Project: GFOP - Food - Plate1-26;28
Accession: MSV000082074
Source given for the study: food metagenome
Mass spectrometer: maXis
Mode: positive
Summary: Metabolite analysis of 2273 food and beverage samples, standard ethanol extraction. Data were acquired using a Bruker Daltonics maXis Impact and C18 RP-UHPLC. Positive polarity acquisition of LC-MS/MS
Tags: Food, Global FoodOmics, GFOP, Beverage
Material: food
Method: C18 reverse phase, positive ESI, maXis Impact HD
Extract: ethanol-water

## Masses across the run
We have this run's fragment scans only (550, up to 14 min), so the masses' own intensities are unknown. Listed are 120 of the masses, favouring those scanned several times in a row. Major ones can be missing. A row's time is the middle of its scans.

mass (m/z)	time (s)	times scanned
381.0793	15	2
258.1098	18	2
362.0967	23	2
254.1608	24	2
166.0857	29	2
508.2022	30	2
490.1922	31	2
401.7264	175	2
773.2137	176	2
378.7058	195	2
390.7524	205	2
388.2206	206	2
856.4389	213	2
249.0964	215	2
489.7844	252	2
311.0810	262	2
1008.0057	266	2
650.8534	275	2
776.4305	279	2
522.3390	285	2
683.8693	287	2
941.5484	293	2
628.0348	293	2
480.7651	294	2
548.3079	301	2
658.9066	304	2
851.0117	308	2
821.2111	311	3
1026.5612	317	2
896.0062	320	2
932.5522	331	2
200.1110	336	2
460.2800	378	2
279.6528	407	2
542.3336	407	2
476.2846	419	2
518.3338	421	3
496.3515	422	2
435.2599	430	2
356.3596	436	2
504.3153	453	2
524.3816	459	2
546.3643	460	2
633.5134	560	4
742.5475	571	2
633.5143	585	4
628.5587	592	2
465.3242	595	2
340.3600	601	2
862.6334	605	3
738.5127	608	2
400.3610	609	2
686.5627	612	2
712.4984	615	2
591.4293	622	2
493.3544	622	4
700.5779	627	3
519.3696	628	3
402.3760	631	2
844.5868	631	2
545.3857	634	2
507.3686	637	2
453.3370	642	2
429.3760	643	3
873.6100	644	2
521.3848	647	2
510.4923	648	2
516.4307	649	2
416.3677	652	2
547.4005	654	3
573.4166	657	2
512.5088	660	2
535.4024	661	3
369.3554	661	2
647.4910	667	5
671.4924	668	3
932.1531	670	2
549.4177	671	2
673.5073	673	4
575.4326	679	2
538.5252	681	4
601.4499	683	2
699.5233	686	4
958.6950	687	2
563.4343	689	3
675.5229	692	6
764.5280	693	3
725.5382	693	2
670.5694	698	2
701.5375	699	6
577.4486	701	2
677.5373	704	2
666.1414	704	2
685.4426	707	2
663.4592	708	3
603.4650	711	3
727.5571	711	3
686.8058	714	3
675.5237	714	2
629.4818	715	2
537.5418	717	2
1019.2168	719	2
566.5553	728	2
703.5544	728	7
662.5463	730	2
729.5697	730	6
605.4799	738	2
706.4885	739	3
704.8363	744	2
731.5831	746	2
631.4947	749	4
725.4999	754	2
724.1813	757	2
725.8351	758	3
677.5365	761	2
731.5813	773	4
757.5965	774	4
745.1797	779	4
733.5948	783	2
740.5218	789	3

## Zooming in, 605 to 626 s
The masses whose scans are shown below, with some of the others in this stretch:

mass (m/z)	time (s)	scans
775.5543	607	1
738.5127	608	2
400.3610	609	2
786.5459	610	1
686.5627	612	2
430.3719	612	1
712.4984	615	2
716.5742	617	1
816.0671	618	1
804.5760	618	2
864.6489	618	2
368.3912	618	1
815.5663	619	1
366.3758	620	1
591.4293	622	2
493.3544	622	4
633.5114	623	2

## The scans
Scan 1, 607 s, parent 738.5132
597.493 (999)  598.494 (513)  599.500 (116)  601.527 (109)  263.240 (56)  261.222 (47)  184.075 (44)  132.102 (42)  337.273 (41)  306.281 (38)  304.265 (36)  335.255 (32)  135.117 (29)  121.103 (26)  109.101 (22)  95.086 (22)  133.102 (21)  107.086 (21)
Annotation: The ion is C41H73NO8P+.

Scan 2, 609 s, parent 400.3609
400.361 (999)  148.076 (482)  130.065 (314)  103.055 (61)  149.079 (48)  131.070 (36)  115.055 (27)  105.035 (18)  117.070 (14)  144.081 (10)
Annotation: Candidate ion formulas, none certain: C27H46NO+ 0.77; C24H50NOS+ 0.22. The first would be C27H45NO as [M+H]+. Assuming C27H46NO+: peaks explained: 148.076 C9H10NO+, 130.065 C9H8N+, 115.055 C9H7+, 103.055 C8H7+.

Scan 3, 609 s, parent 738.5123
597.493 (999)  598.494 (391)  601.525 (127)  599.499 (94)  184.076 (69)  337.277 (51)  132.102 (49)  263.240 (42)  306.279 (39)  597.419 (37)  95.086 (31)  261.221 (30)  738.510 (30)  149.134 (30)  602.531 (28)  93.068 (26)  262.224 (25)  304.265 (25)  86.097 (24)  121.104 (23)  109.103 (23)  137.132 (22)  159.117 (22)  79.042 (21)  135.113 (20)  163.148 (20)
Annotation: The ion is C41H73NO8P+.

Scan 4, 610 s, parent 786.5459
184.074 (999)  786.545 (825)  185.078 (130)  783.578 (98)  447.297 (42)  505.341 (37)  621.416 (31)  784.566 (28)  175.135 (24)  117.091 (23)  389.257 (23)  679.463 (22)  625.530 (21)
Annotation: Ion formula probably C46H77NO7P+. This scan alone may not settle the call. Confidence 0.67.

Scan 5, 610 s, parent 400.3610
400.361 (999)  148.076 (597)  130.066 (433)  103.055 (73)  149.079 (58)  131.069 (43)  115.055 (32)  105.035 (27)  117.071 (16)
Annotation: Candidate ion formulas, none certain: C27H46NO+ 0.77; C24H50NOS+ 0.22. The first would be C27H45NO as [M+H]+. Assuming C27H46NO+: fragment formulas: 148.076 C9H10NO+, 130.066 C9H8N+, 115.055 C9H7+, 105.035 C7H5O+, 103.055 C8H7+.

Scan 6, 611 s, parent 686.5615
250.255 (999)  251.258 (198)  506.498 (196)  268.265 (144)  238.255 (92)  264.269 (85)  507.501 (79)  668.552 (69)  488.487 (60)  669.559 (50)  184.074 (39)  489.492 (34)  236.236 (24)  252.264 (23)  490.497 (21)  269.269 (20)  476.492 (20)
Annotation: A weak lead: HexCer 33:1;O2, C39H75NO8, [M+H]+. Confidence 0.56.
Annotated peaks: 238.255 C16H32N+; 250.255 C17H32N+; 264.269 C18H34N+; 268.265 C17H34NO+; 488.487 C33H62NO+ (C6H14O7 lost)

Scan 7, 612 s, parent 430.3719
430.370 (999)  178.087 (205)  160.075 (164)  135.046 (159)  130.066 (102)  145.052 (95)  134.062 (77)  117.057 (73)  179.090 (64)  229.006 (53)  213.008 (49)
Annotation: Candidate ion formulas, none certain: C25H52NO2S+ 0.13.

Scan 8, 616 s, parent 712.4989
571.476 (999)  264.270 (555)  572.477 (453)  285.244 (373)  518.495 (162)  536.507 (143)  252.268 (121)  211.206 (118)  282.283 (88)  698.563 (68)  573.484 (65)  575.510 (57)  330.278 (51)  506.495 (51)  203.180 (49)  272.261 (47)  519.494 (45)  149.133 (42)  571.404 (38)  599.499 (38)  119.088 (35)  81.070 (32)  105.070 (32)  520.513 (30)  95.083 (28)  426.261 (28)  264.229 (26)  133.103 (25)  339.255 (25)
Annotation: Ion formula probably C40H72O8P+. The selected precursor is its M+1 isotope peak. Confidence 0.59.

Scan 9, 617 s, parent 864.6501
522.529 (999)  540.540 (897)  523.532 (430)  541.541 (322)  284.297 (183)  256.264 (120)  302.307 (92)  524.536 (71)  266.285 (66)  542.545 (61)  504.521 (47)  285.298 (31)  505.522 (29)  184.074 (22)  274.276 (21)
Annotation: A weak lead: Hex2Cer 34:0;O2, C46H89NO13, [M+H]+. Confidence 0.63.
Annotated peaks: 256.264 C16H34NO+; 266.285 C18H36N+; 284.297 C18H38NO+; 302.307 C18H40NO2+; 522.529 C34H68NO2+

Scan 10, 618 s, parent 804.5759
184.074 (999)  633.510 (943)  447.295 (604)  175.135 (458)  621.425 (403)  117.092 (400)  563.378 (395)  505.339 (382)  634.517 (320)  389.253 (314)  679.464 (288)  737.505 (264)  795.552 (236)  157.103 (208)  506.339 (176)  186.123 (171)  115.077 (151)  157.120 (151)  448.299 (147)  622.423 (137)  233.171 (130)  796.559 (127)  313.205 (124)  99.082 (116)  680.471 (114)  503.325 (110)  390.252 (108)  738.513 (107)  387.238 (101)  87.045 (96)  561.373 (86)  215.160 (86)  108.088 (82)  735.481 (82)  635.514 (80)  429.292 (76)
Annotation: Ion formula probably C43H83NO10P+. This scan alone may not settle the call. Confidence 0.72.
Annotated peaks: 87.045 C4H7O2+; 99.082 C6H11O+; 115.077 C6H11O2+; 117.092 C6H13O2+; 387.238 C20H35O7+; 389.253 C20H37O7+; 561.373 C26H58O10P+; 633.510 C39H69O6+; 737.505 C42H74O8P+

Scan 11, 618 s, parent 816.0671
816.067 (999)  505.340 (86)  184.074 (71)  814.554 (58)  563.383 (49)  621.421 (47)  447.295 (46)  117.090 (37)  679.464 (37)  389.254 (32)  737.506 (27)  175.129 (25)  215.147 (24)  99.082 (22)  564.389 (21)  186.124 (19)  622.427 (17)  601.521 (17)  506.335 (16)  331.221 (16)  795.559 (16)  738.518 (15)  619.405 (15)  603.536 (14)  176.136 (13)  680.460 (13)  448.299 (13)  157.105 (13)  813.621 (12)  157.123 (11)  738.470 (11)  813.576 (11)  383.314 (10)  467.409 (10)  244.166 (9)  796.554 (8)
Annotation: Small ions: 157.123 C9H17O2+, 99.082 C6H11O+.

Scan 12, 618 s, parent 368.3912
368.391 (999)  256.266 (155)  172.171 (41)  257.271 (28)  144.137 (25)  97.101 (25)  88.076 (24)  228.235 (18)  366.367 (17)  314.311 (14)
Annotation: The ion is C24H50NO+.

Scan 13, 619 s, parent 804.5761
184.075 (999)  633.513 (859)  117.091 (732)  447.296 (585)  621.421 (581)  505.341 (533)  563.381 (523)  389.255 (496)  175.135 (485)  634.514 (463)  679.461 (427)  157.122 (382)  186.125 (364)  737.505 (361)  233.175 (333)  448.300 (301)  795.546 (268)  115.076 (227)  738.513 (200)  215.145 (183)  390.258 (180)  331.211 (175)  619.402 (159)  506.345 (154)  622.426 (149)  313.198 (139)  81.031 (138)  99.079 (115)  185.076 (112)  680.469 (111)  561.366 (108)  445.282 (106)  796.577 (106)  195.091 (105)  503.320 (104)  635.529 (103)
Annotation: Ion formula probably C43H83NO10P+. This scan alone may not settle the call. Confidence 0.72.
Annotated peaks: 99.079 C6H11O+; 115.076 C6H11O2+; 117.091 C6H13O2+; 157.122 C9H17O2+; 215.145 C15H19O+; 233.175 C12H25O4+; 331.211 C17H31O6+; 389.255 C20H37O7+; 619.402 C32H60O9P+ (C11H23NO lost); 633.513 C39H69O6+; 635.529 C39H71O6+ (C4H12NO4P lost); 737.505 C42H74O8P+

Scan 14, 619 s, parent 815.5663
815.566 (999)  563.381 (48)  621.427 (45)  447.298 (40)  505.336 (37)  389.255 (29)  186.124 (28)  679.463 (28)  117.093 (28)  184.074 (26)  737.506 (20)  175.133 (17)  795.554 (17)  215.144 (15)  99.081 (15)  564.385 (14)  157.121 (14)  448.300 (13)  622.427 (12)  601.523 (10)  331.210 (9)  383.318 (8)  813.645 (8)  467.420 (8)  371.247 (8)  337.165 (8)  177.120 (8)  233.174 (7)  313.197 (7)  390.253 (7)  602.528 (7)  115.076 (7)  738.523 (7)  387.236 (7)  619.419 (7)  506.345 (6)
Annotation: Mass differences fit HF to 795.554. Small ions: 115.076 C6H11O2+.

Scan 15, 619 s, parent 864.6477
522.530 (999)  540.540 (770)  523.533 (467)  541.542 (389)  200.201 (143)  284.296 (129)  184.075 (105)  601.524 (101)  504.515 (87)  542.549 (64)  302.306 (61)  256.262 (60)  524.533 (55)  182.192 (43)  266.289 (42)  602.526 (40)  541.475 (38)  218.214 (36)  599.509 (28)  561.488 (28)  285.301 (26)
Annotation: The ion is C46H90NO13+. This scan alone may not settle the call.

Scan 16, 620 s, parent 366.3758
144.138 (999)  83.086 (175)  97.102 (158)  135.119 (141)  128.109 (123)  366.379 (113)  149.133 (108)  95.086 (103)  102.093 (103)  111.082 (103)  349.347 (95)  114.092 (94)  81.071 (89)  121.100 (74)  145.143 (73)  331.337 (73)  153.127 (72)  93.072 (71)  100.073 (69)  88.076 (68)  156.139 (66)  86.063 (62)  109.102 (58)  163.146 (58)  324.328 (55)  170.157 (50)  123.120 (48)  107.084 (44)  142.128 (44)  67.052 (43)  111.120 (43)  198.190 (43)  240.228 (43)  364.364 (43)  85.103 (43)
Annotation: The ion is C24H48NO+. Confidence 0.95.
Annotated peaks: 81.071 C6H9+; 83.086 C6H11+; 88.076 C4H10NO+; 95.086 C7H11+; 97.102 C7H13+; 102.093 C5H12NO+; 107.084 C8H11+; 109.102 C8H13+; 111.082 C7H11O+; 114.092 C6H12NO+; 121.100 C9H13+; 144.138 C8H18NO+; 149.133 C11H17+; 153.127 C10H17O+; 156.139 C9H18NO+; 324.328 C21H42NO+ (C3H6 lost); 331.337 C24H43+ (H2O + NH3 lost); 349.347 C24H45O+ (NH3 lost)

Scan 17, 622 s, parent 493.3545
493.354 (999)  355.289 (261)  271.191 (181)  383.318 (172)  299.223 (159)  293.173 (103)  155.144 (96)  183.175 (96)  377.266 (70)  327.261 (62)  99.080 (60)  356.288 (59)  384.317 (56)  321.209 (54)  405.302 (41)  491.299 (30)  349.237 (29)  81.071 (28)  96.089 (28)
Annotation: Ion formula probably C27H50NaO6+. This scan alone may not settle the call. Confidence 0.85.
Annotated peaks: 99.080 C6H11O+; 155.144 C10H19O+; 183.175 C12H23O+; 271.191 C15H27O4+; 293.173 C15H26NaO4+; 299.223 C17H31O4+ (C10H19NaO2 lost); 349.237 C19H34NaO4+ (C8H16O2 lost); 377.266 C21H38NaO4+ (C6H12O2 lost); 383.318 C23H43O4+ (C4H7NaO2 lost); 405.302 C25H41O4+; 493.354 C27H50NaO6+ (precursor)

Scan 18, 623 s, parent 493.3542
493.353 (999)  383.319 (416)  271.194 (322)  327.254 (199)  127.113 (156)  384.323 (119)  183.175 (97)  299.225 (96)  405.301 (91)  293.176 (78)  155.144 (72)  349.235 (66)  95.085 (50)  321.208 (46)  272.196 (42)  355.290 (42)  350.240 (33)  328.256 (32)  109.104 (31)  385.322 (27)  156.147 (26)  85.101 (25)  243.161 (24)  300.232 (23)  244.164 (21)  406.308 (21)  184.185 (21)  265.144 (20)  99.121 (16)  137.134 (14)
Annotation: C27H50NaO6+; most likely C27H50O6 as [M+Na]+. No structure assigned. This scan alone may not settle the call. Confidence 0.77.
Annotated peaks: 85.101 C6H13+; 95.085 C7H11+; 127.113 C8H15O+; 155.144 C10H19O+; 183.175 C12H23O+; 243.161 C13H23O4+; 265.144 C15H21O4+; 327.254 C19H35O4+ (C8H15NaO2 lost); 349.235 C19H34NaO4+ (C8H16O2 lost); 383.319 C23H43O4+ (C4H7NaO2 lost); 493.353 C27H50NaO6+ (precursor)

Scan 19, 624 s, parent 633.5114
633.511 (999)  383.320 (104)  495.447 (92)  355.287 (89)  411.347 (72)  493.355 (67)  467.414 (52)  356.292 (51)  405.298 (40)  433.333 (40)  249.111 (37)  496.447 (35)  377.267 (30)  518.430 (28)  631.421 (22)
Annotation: The ion is C37H70NaO6+. This scan alone may not settle the call.

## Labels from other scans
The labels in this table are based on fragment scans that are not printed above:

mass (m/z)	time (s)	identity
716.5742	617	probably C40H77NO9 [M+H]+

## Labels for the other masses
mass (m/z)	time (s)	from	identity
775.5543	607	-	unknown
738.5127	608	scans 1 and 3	probably C41H73NO8P+
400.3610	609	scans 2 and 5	unknown
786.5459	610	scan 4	tentatively C46H77NO7P+
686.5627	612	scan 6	tentatively HexCer 33:1;O2, C39H75NO8 [M+H]+
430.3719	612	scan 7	unknown
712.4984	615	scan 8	perhaps an isotope peak of C40H72O8P+
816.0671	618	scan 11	unknown
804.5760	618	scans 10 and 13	tentatively C43H83NO10P+
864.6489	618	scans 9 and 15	tentatively Hex2Cer 34:0;O2, C46H89NO13 [M+H]+
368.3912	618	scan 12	probably C24H50NO+
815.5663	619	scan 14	unknown
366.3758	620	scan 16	C24H48NO+
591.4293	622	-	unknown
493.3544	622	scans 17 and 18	probably C27H50O6 [M+Na]+
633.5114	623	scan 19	probably C37H70NaO6+